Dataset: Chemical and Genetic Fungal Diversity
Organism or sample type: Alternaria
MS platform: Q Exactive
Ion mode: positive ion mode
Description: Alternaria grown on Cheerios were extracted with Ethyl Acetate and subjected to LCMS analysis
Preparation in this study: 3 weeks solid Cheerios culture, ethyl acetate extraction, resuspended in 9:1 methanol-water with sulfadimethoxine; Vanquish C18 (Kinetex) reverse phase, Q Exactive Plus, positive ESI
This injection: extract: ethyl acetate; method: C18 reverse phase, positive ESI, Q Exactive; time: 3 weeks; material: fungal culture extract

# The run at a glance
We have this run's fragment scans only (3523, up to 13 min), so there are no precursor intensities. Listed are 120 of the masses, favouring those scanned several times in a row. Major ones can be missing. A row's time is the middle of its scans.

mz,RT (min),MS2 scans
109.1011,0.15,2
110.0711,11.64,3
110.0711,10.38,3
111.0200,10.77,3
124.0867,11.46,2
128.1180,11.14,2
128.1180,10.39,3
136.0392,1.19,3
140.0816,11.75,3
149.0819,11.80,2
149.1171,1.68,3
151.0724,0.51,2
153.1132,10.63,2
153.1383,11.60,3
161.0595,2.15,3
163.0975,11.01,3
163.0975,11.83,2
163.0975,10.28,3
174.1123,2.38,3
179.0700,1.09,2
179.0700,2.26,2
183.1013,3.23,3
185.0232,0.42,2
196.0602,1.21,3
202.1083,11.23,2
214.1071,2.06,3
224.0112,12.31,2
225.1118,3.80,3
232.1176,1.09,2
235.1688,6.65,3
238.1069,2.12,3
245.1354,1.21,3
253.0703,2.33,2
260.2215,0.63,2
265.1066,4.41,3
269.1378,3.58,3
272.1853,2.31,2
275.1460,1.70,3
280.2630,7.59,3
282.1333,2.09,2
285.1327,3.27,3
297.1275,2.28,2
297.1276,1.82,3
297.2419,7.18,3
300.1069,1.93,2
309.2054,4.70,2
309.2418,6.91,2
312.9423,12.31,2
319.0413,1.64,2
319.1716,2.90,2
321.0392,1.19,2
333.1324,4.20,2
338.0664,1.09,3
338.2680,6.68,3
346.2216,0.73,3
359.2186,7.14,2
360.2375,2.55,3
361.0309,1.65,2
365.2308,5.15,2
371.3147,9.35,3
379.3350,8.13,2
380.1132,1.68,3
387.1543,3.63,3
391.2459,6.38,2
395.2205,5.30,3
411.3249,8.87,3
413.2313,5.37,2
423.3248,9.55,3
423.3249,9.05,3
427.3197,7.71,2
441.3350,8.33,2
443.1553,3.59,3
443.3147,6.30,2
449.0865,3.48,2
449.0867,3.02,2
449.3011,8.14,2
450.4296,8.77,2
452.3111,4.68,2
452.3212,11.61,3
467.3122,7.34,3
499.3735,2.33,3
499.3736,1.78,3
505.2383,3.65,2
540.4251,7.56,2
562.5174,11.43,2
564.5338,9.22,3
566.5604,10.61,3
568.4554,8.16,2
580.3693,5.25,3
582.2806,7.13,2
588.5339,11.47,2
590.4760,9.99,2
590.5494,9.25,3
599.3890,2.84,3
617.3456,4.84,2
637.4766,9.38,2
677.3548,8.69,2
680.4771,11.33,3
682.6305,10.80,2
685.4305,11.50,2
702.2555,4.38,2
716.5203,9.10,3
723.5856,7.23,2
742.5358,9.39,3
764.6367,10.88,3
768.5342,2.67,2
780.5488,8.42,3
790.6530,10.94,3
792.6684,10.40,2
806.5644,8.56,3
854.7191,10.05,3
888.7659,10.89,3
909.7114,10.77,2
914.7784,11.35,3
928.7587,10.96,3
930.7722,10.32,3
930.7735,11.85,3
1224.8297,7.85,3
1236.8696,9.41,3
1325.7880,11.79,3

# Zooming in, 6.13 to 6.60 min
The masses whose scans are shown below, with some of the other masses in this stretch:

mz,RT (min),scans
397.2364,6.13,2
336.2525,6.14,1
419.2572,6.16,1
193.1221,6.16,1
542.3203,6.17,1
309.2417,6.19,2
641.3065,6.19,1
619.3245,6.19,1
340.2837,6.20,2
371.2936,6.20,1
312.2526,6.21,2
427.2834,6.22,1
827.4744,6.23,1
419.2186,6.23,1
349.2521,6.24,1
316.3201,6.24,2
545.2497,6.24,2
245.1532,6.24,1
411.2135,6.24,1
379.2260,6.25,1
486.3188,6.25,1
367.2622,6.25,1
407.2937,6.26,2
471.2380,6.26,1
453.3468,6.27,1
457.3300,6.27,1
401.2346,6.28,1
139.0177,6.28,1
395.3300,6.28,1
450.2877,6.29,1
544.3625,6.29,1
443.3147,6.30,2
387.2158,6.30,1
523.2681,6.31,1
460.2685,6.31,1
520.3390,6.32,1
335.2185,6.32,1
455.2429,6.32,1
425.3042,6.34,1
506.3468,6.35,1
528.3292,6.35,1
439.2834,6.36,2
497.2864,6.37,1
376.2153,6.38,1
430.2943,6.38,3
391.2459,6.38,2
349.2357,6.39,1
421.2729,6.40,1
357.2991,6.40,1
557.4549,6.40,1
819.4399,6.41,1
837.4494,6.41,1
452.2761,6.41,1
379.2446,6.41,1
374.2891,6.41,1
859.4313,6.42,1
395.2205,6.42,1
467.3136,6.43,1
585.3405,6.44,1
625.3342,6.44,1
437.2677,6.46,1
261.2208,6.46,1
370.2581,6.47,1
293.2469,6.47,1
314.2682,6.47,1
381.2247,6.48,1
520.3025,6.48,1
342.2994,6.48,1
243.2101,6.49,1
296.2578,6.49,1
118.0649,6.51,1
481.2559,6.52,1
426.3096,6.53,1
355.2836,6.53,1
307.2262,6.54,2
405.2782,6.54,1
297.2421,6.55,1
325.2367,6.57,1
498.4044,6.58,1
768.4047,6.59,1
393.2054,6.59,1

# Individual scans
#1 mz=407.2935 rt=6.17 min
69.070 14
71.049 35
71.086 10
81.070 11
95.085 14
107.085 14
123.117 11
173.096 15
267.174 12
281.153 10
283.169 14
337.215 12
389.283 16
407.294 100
Ion formula C28H39O2+; adduct and structure open. (p = 0.96). Likely class: Steroids and steroid derivatives. This scan alone may not settle the call.
Peaks: 69.070 C5H9+ | 71.049 C4H7O+ | 71.086 C5H11+ | 81.070 C6H9+ | 95.085 C7H11+ | 107.085 C8H11+ | 123.117 C9H15+ | 173.096 C12H13O+ | 267.174 C19H23O+ | 281.153 C19H21O2+ | 283.169 C19H23O2+ | 337.215 C23H29O2+ (C5H10 lost) | 389.283 C28H37O+ (H2O lost) | 407.294 C28H39O2+ precursor

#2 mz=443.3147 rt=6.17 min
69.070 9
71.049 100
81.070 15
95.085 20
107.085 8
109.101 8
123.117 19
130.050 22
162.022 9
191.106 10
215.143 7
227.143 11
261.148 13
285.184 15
Ion formula C28H43O4+; adduct and structure open. (p = 0.99).
Peaks: 69.070 C5H9+ | 71.049 C4H7O+ | 81.070 C6H9+ | 95.085 C7H11+ | 107.085 C8H11+ | 109.101 C8H13+ | 123.117 C9H15+ | 191.106 C12H15O2+ | 215.143 C15H19O+ | 227.143 C16H19O+ | 261.148 C16H21O3+ | 285.184 C19H25O2+

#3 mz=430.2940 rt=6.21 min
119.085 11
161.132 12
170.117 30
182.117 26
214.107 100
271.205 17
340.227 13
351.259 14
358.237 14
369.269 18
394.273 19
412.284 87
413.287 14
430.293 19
Level 3: C26H39NO4 | [M+H]+ | CCC(C)c1c(O)c(C(=O)C2C3C(C)CC(C)CC3C=CC2C2(C)OC2C)c(O)n1C or isomer.
Peaks: 119.085 C9H11+ | 161.132 C12H17+ | 170.117 C9H16NO2+ | 182.117 C10H16NO2+ | 214.107 C10H16NO4+ | 340.227 C22H30NO2+ (C4H10O2 lost) | 358.237 C22H32NO3+ (C4H8O lost) | 394.273 C26H36NO2+ (2 H2O lost) | 412.284 C26H38NO3+ (H2O lost) | 430.293 C26H40NO4+ precursor

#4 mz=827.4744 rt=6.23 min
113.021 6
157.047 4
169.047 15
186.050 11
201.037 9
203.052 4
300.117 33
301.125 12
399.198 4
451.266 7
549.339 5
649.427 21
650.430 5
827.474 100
C41H72NaO15+; most likely C41H72O15 as [M+Na]+. No structure assigned. (p = 0.84). Likely class: Prenol lipids.
Peaks: 113.021 C3H6NaO3+ | 157.047 C5H10NaO4+ | 169.047 C6H10NaO4+ | 201.037 C6H10NaO6+ | 203.052 C6H12NaO6+ | 301.125 C12H22NaO7+ | 399.198 C18H32NaO8+ | 451.266 C23H40NaO7+ | 549.339 C29H50NaO8+ | 649.427 C35H62NaO9+ | 827.474 C41H72NaO15+ precursor
Ranked candidates for C41H72O15 [M+Na]+: CCC(C)CC(C)C=C(C)C(OC1OC(CO)C(O)C(O)C1O)C(C)C=C(C)C(O)C(C)C=C(C)C(O)C(C)C=C(C)C(=O)OC(C(O)CO)C(O)C(O)CO: 0.04 | CCC(C)CC(C)C=C(C)C(OC1OC(CO)C(O)C(O)C1O)C(C)C=C(C)C(O)C(C)C=C(C)C(O)C(C)C=C(C)C(=O)OC(CO)C(O)C(O)C(O)CO: 0.04 | CCC(C)CC(C)C=C(C)C(OC1OC(CO)C(O)C(O)C1O)C(C)C=C(C)C(O)C(C)C=C(C)C(O)C(C)C=C(C)C(=O)OCC(O)C(O)C(O)C(O)CO: 0.04 | none of these: 0.88

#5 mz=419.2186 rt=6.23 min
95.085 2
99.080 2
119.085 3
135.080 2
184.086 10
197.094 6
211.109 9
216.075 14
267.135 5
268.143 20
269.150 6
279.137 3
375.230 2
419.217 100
Ion formula C25H32NaO4+; adduct and structure open. This ion alone may not settle the call. (p = 0.97).
Peaks: 95.085 C7H11+ | 99.080 C6H11O+ | 119.085 C9H11+ | 135.080 C9H11O+ | 184.086 C11H13NaO+• | 197.094 C12H14NaO+ | 211.109 C13H16NaO+ | 216.075 C11H13NaO3+• | 267.135 C16H20NaO2+ | 268.143 C16H21NaO2+• | 279.137 C19H19O2+ | 375.230 C24H32NaO2+ (CO2 lost) | 419.217 C25H32NaO4+ precursor

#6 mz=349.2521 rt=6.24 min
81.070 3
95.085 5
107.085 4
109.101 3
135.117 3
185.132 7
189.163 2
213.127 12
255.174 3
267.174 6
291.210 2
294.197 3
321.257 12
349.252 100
Ion formula C25H33O+; adduct and structure open. (p = 0.93).
Peaks: 81.070 C6H9+ | 95.085 C7H11+ | 107.085 C8H11+ | 109.101 C8H13+ | 135.117 C10H15+ | 185.132 C14H17+ | 189.163 C14H21+ | 213.127 C15H17O+ | 255.174 C18H23O+ (C7H10 lost) | 267.174 C19H23O+ (C6H10 lost) | 291.210 C22H27+ (C3H6O lost) | 294.197 C21H26O+• | 321.257 C24H33+ (CO lost) | 349.252 C25H33O+ precursor

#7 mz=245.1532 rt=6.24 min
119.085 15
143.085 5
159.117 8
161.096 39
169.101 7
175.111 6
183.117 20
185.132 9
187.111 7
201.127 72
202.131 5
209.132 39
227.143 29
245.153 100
Ion formula C16H21O2+; adduct and structure open. May be an in-source fragment. (p = 0.99).
Peaks: 119.085 C9H11+ | 143.085 C11H11+ | 159.117 C12H15+ (C4H6O2 lost) | 161.096 C11H13O+ (C5H8O lost) | 169.101 C13H13+ (C3H8O2 lost) | 175.111 C12H15O+ (C4H6O lost) | 183.117 C14H15+ (C2H6O2 lost) | 185.132 C14H17+ (C2H4O2 lost) | 187.111 C13H15O+ (C3H6O lost) | 201.127 C14H17O+ (C2H4O lost) | 209.132 C16H17+ (2 H2O lost) | 227.143 C16H19O+ (H2O lost) | 245.153 C16H21O2+ precursor

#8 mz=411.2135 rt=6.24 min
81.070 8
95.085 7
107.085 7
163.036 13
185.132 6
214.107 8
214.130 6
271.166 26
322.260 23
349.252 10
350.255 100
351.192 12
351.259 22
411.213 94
C23H32NaO5+; most likely C23H32O5 as [M+Na]+. No structure assigned.

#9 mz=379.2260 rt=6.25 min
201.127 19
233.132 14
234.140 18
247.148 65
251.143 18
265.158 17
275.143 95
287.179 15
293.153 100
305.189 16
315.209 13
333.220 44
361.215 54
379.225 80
Ion formula C25H31O3+; adduct and structure open. (p = 1.00).
Peaks: 201.127 C14H17O+ | 233.132 C18H17+ | 234.140 C18H18+• | 247.148 C19H19+ | 251.143 C18H19O+ | 265.158 C19H21O+ | 275.143 C20H19O+ | 287.179 C22H23+ (C3H8O3 lost) | 293.153 C20H21O2+ (C5H10O lost) | 305.189 C22H25O+ (C3H6O2 lost) | 315.209 C24H27+ (CH2O2 + H2O lost) | 333.220 C24H29O+ (CH2O2 lost) | 361.215 C25H29O2+ (H2O lost) | 379.225 C25H31O3+ precursor

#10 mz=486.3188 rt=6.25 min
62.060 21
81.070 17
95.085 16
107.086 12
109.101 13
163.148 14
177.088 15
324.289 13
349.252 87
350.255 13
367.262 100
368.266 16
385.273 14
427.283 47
Tentative composition C29H44NO5+. (p = 0.59).
Peaks: 81.070 C6H9+ | 95.085 C7H11+ | 107.086 C8H11+ | 109.101 C8H13+ | 163.148 C12H19+ | 324.289 C20H38NO2+ | 349.252 C25H33O+ | 367.262 C25H35O2+ | 385.273 C25H37O3+ | 427.283 C27H39O4+ (C2H5NO lost)

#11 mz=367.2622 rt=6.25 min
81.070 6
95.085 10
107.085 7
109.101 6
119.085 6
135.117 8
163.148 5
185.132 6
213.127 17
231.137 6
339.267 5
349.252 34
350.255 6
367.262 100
Ion formula C25H35O2+; adduct and structure open. (p = 1.00). Likely class: Prenol lipids.
Peaks: 81.070 C6H9+ | 95.085 C7H11+ | 107.085 C8H11+ | 109.101 C8H13+ | 119.085 C9H11+ | 135.117 C10H15+ | 163.148 C12H19+ | 185.132 C14H17+ | 213.127 C15H17O+ | 231.137 C15H19O2+ | 339.267 C24H35O+ (CO lost) | 349.252 C25H33O+ (H2O lost) | 367.262 C25H35O2+ precursor

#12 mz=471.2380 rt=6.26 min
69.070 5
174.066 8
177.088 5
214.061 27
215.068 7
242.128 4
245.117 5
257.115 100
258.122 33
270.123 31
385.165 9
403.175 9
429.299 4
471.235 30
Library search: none. Formula candidates: C28H31N4O3+ 0.22. By mass alone: 69.070 C5H9+.

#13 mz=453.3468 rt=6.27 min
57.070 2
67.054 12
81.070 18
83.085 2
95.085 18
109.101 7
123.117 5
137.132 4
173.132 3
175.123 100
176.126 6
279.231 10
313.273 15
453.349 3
Tentative composition C29H45N2O2+. (p = 0.82).
Peaks: 67.054 C5H7+ | 81.070 C6H9+ | 95.085 C7H11+ | 109.101 C8H13+ | 123.117 C9H15+ | 137.132 C10H17+ | 175.123 C11H15N2+ | 279.231 C18H31O2+ | 453.349 C29H45N2O2+ precursor

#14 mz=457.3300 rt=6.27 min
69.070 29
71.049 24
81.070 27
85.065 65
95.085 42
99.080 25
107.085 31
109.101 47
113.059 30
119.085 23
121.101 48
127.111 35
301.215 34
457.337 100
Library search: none. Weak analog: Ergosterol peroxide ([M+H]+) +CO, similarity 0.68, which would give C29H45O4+. Formula candidates: C29H45O4+ 0.88. Assuming C29H45O4+: peaks explained: 301.215 C20H29O2+, 127.111 C8H15O+, 121.101 C9H13+, 119.085 C9H11+, 113.059 C6H9O2+, 109.101 C8H13+, 107.085 C8H11+, 99.080 C6H11O+, 95.085 C7H11+, 85.065 C5H9O+, 81.070 C6H9+, 71.049 C4H7O+, 69.070 C5H9+.

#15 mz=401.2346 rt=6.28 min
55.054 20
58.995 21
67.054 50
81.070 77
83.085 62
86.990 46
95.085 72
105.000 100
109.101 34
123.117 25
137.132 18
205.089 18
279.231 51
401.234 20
Level 4: C21H37O5S+.
Peaks: 55.054 C4H7+ | 58.995 C2H3S+ | 67.054 C5H7+ | 81.070 C6H9+ | 83.085 C6H11+ | 86.990 C3H3OS+ | 95.085 C7H11+ | 105.000 C3H5O2S+ | 109.101 C8H13+ | 123.117 C9H15+ | 137.132 C10H17+ | 205.089 C9H17O3S+ | 279.231 C18H31O2+ | 401.234 C21H37O5S+ precursor

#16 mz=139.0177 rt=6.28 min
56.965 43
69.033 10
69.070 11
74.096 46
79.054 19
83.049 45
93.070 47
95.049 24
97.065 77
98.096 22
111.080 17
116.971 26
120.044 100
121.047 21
Probably not a sample metabolite as such: calcium adduct ion, CaC4H7N2O+. This scan alone may not settle the call. (p = 0.77)

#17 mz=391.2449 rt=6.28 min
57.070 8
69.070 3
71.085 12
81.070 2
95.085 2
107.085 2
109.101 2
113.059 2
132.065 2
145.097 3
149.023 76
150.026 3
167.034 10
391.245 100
Tentative composition C21H36NaO5+. This scan alone may not settle the call. (p = 0.81).
Peaks: 57.070 C4H9+ | 71.085 C5H11+ | 149.023 C8H5O3+ | 167.034 C8H7O4+ | 391.245 C21H36NaO5+ precursor

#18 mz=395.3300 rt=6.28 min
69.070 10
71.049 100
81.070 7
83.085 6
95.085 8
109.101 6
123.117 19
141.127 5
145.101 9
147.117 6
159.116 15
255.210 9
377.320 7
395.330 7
Ion formula C28H43O+; adduct and structure open. (p = 0.99).
Peaks: 69.070 C5H9+ | 71.049 C4H7O+ | 81.070 C6H9+ | 83.085 C6H11+ | 95.085 C7H11+ | 109.101 C8H13+ | 123.117 C9H15+ | 141.127 C9H17O+ | 145.101 C11H13+ | 147.117 C11H15+ | 159.116 C12H15+ | 255.210 C19H27+ | 377.320 C28H41+ (H2O lost) | 395.330 C28H43O+ precursor

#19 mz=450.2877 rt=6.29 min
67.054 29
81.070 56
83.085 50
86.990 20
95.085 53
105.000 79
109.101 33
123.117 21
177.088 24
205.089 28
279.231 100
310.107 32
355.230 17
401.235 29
C22H44NO6S+; most likely C22H40O6S as [M+NH4]+. No structure assigned. (p = 0.94).
Peaks: 67.054 C5H7+ | 81.070 C6H9+ | 83.085 C6H11+ | 86.990 C3H3OS+ | 95.085 C7H11+ | 105.000 C3H5O2S+ | 109.101 C8H13+ | 123.117 C9H15+ | 205.089 C9H17O3S+ | 279.231 C18H31O2+ | 355.230 C20H35O3S+ | 401.235 C21H37O5S+

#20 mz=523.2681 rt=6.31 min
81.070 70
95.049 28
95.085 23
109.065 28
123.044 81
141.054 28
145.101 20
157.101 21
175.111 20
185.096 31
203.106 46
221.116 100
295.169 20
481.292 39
Tentative composition C31H39O7+. (p = 0.76).
Peaks: 81.070 C6H9+ | 95.049 C6H7O+ | 95.085 C7H11+ | 109.065 C7H9O+ | 123.044 C7H7O2+ | 141.054 C7H9O3+ | 145.101 C11H13+ | 157.101 C12H13+ | 175.111 C12H15O+ | 185.096 C13H13O+ | 203.106 C13H15O2+ | 221.116 C13H17O3+ | 295.169 C20H23O2+

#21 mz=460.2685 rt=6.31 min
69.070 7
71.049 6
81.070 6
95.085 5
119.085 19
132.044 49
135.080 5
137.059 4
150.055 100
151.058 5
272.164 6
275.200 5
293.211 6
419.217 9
Ion formula C26H38NO6+; adduct and structure open. (p = 0.97).
Peaks: 69.070 C5H9+ | 71.049 C4H7O+ | 81.070 C6H9+ | 95.085 C7H11+ | 119.085 C9H11+ | 132.044 C8H6NO+ | 135.080 C9H11O+ | 137.059 C8H9O2+ | 150.055 C8H8NO2+ | 272.164 C17H22NO2+ | 275.200 C18H27O2+ | 293.211 C18H29O3+

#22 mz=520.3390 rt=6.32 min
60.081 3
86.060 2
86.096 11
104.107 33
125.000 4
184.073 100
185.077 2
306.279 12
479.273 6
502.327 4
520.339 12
Lipid: LPC 18:2 (C26H50NO7P, [M+H]+).
Peaks: 86.096 C5H12N+ | 104.107 C5H14NO+ | 184.073 C5H15NO4P+ | 306.279 C20H36NO+ | 520.339 C26H51NO7P+ precursor

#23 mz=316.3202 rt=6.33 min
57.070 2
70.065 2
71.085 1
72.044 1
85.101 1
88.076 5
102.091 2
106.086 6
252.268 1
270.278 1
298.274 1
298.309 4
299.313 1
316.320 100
Ion formula C19H42NO2+; adduct and structure open. (p = 1.00).
Peaks: 57.070 C4H9+ | 71.085 C5H11+ | 85.101 C6H13+ | 252.268 C17H34N+ | 270.278 C17H36NO+ (C2H6O lost) | 298.309 C19H40NO+ (H2O lost) | 316.320 C19H42NO2+ precursor

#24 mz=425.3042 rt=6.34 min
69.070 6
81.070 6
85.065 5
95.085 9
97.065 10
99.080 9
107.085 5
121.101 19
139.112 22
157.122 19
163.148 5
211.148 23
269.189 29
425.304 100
Tentative composition C28H41O3+. (p = 0.78).
Peaks: 69.070 C5H9+ | 81.070 C6H9+ | 85.065 C5H9O+ | 95.085 C7H11+ | 97.065 C6H9O+ | 99.080 C6H11O+ | 107.085 C8H11+ | 121.101 C9H13+ | 139.112 C9H15O+ | 157.122 C9H17O2+ | 163.148 C12H19+ | 211.148 C16H19+ | 269.189 C19H25O+ | 425.304 C28H41O3+ precursor

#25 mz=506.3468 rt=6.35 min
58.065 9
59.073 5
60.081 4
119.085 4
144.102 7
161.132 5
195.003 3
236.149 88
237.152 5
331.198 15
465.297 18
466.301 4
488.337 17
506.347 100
LDGTS 19:5, C29H47NO6, [M+H]+; lyso-DGTS or lyso-DGTA betaine lipid by its class-specific fragments.
Peaks: 58.065 C3H8N+ | 119.085 C9H11+ | 144.102 C7H14NO2+ | 161.132 C12H17+ | 236.149 C10H22NO5+ | 488.337 C29H46NO5+ (H2O lost) | 506.347 C29H48NO6+ precursor

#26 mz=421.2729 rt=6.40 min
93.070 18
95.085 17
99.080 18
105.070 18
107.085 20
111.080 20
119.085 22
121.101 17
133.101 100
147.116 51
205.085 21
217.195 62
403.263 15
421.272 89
Ion formula C28H37O3+; adduct and structure open. (p = 0.99).
Peaks: 93.070 C7H9+ | 95.085 C7H11+ | 99.080 C6H11O+ | 105.070 C8H9+ | 107.085 C8H11+ | 111.080 C7H11O+ | 119.085 C9H11+ | 121.101 C9H13+ | 133.101 C10H13+ | 147.116 C11H15+ | 205.085 C12H13O3+ | 217.195 C16H25+ | 403.263 C28H35O2+ (H2O lost) | 421.272 C28H37O3+ precursor

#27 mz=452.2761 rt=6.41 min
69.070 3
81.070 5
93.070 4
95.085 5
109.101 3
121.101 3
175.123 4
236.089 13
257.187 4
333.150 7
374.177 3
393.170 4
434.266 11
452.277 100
C26H39NNaO4+; most likely C26H39NO4 as [M+Na]+. No structure assigned. (p = 0.92).
Peaks: 69.070 C5H9+ | 81.070 C6H9+ | 93.070 C7H9+ | 95.085 C7H11+ | 109.101 C8H13+ | 121.101 C9H13+ | 236.089 C10H15NNaO4+ | 257.187 C16H26NaO+ | 434.266 C26H37NNaO3+ (H2O lost) | 452.277 C26H39NNaO4+ precursor

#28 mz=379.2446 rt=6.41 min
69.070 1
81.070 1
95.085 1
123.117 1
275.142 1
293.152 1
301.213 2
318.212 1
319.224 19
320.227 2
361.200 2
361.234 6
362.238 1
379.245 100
C20H36NaO5+; most likely C20H36O5 as [M+Na]+. No structure assigned. (p = 0.97).
Peaks: 81.070 C6H9+ | 95.085 C7H11+ | 301.213 C18H30NaO2+ (C2H6O3 lost) | 319.224 C18H32NaO3+ (C2H4O2 lost) | 361.234 C20H34NaO4+ (H2O lost) | 379.245 C20H36NaO5+ precursor

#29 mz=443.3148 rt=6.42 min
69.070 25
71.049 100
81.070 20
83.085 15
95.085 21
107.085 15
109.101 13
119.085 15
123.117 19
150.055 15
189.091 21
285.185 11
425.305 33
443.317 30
Ion formula C28H43O4+; adduct and structure open. (p = 0.99).
Peaks: 69.070 C5H9+ | 71.049 C4H7O+ | 81.070 C6H9+ | 83.085 C6H11+ | 95.085 C7H11+ | 107.085 C8H11+ | 109.101 C8H13+ | 119.085 C9H11+ | 123.117 C9H15+ | 189.091 C12H13O2+ | 285.185 C19H25O2+ | 425.305 C28H41O3+ (H2O lost) | 443.317 C28H43O4+ precursor

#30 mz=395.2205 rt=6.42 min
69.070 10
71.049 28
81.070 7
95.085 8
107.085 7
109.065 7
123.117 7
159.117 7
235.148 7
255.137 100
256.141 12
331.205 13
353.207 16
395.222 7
C25H31O4+; most likely C25H30O4 as [M+H]+. No structure assigned. (p = 0.91).
Peaks: 69.070 C5H9+ | 71.049 C4H7O+ | 81.070 C6H9+ | 95.085 C7H11+ | 107.085 C8H11+ | 109.065 C7H9O+ | 123.117 C9H15+ | 159.117 C12H15+ | 235.148 C18H19+ | 255.137 C17H19O2+ | 331.205 C24H27O+ (CH2O2 + H2O lost) | 395.222 C25H31O4+ precursor

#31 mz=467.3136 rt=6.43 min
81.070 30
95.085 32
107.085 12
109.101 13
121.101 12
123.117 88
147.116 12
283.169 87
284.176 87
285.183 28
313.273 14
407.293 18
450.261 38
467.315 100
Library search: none. Formula candidates: C30H43O4+ 0.22. Precursor loses C2H4O2 to 407.293. By mass alone: 147.116 C11H15+, 123.117 C9H15+, 121.101 C9H13+, 109.101 C8H13+, 107.085 C8H11+, 95.085 C7H11+, 81.070 C6H9+.

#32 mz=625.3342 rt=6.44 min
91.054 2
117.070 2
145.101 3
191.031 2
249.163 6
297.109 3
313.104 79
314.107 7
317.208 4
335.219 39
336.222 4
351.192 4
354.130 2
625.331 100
C34H50NaO9+; most likely C34H50O9 as [M+Na]+. No structure assigned. (p = 0.97).
Peaks: 145.101 C11H13+ | 249.163 C19H21+ | 313.104 C16H18NaO5+ | 317.208 C18H30NaO3+ | 335.219 C18H32NaO4+ | 351.192 C21H28NaO3+ | 625.331 C34H50NaO9+ precursor

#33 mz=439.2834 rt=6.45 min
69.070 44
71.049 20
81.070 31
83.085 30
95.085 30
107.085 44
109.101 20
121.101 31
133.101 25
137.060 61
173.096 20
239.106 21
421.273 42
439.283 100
Ion formula C28H39O4+; adduct and structure open. (p = 0.99).
Peaks: 69.070 C5H9+ | 71.049 C4H7O+ | 81.070 C6H9+ | 83.085 C6H11+ | 95.085 C7H11+ | 107.085 C8H11+ | 109.101 C8H13+ | 121.101 C9H13+ | 133.101 C10H13+ | 137.060 C8H9O2+ | 173.096 C12H13O+ | 239.106 C16H15O2+ | 421.273 C28H37O3+ (H2O lost) | 439.283 C28H39O4+ precursor

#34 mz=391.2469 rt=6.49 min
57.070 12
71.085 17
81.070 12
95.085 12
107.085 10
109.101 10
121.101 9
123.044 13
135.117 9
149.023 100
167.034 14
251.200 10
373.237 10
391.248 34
Ion formula C23H35O5+; adduct and structure open. (p = 0.99).
Peaks: 57.070 C4H9+ | 71.085 C5H11+ | 81.070 C6H9+ | 95.085 C7H11+ | 107.085 C8H11+ | 109.101 C8H13+ | 121.101 C9H13+ | 123.044 C7H7O2+ | 135.117 C10H15+ | 149.023 C8H5O3+ | 167.034 C8H7O4+ | 251.200 C16H27O2+ | 373.237 C23H33O4+ (H2O lost) | 391.248 C23H35O5+ precursor

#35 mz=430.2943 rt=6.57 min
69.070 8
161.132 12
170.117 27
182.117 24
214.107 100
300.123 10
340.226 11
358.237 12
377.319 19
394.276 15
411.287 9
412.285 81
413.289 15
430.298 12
Level 2: C26H39NO4 | [M+H]+ | CCC(C)c1c(O)c(C(=O)C2C3C(C)CC(C)CC3C=CC2C2(C)OC2C)c(O)n1C.
Peaks: 69.070 C5H9+ | 161.132 C12H17+ | 170.117 C9H16NO2+ from *c1c(O)c(C(C)CC)n(C)c1O | 182.117 C10H16NO2+ | 214.107 C10H16NO4+ | 340.226 C22H30NO2+ (C4H10O2 lost) | 358.237 C22H32NO3+ from *C1C=CC2CC(C)CC(C)C2C1C(=O)c1c(O)c(C(C)CC)n(C)c1O | 412.285 C26H38NO3+ (H2O lost) | 430.298 C26H40NO4+ precursor

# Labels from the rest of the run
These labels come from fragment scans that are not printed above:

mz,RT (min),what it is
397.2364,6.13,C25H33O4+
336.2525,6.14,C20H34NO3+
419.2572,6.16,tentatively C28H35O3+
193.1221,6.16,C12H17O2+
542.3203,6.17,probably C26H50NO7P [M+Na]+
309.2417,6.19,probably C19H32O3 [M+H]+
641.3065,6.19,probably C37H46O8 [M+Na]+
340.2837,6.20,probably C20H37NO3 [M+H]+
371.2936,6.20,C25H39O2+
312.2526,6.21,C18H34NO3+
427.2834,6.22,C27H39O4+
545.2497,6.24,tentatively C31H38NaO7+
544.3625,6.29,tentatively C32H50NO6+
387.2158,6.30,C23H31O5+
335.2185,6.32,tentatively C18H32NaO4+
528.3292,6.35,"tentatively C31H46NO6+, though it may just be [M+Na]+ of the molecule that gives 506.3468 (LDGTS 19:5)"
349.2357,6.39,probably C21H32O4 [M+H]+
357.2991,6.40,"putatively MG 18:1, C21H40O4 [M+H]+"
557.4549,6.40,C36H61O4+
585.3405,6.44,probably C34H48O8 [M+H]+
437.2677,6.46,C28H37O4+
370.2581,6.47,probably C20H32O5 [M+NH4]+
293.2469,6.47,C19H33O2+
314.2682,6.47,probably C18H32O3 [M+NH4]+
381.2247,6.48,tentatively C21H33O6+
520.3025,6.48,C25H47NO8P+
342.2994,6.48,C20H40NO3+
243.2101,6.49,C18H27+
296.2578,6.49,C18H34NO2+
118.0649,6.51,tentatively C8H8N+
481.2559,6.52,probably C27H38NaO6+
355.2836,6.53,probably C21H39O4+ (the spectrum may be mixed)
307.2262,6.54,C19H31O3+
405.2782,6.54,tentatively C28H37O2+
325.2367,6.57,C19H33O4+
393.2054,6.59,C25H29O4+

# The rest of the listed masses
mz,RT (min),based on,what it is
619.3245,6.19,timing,probably [M+H]+ of the molecule that gives 641.3065 (C37H46O8)
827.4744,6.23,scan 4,probably C41H72O15 [M+Na]+
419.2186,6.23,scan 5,probably C25H32NaO4+
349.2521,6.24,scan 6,C25H33O+
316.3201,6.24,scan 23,C19H42NO2+
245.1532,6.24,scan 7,C16H21O2+
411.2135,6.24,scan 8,probably C23H32O5 [M+Na]+
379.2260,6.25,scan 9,C25H31O3+
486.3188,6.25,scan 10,tentatively C29H44NO5+
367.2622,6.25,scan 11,C25H35O2+
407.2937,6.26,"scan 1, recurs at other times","probably C28H39O2+ (perhaps background, or a peak's tail)"
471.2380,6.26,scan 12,unknown
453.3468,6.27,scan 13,tentatively C29H45N2O2+
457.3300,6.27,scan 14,unknown
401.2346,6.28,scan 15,C21H37O5S+
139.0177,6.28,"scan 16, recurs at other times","probably a calcium adduct ion (perhaps background, or a peak's tail)"
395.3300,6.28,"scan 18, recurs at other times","C28H43O+ (perhaps background, or a peak's tail)"
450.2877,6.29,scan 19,probably C22H40O6S [M+NH4]+
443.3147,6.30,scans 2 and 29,C28H43O4+
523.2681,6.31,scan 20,tentatively C31H39O7+
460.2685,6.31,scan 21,C26H38NO6+
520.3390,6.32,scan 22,"LPC 18:2, C26H50NO7P [M+H]+"
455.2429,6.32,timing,probably [M+Na]+ of the molecule that gives 450.2877 (C22H40O6S)
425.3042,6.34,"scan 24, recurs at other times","tentatively C28H41O3+ (perhaps background, or a peak's tail)"
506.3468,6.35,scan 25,"LDGTS 19:5, C29H47NO6 [M+H]+"
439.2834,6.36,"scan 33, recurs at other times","C28H39O4+ (perhaps background, or a peak's tail)"
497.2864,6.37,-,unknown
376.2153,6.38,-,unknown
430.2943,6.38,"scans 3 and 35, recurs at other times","putatively CCC(C)c1c(O)c(C(=O)C2C3C(C)CC(C)CC3C=CC2C2(C)OC2C)c(O)n1C, C26H39NO4 [M+H]+ (perhaps background, or a peak's tail)"
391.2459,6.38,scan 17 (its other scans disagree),tentatively C21H36NaO5+
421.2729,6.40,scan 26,C28H37O3+
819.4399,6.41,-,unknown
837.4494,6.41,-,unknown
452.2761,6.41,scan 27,probably C26H39NO4 [M+Na]+
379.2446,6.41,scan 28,probably C20H36O5 [M+Na]+
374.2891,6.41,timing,probably [M+NH4]+ of the molecule that gives 379.2446 (C20H36O5)
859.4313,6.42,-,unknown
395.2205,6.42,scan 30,probably C25H30O4 [M+H]+
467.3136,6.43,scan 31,unknown
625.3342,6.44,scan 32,probably C34H50O9 [M+Na]+
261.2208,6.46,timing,probably [M+H-2H2O]+ of the molecule that gives 314.2682 (C18H32O3)
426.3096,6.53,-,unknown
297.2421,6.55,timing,probably [M+H]+ of the molecule that gives 314.2682 (C18H32O3)
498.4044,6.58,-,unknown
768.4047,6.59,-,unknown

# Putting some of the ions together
- At 6.19 min, 2 masses probably come from one molecule, C37H46O8: 641.3065 [M+Na]+ and 619.3245 [M+H]+.
- At 6.29 min, 2 masses probably come from one molecule, C22H40O6S: 450.2877 [M+NH4]+ and 455.2429 [M+Na]+.
- At 6.41 min, 2 masses probably come from one molecule, C20H36O5: 379.2446 [M+Na]+ and 374.2891 [M+NH4]+.
- At 6.47 min, 3 masses probably come from one molecule, C18H32O3: 314.2682 [M+NH4]+, 297.2421 [M+H]+ and 261.2208 [M+H-2H2O]+.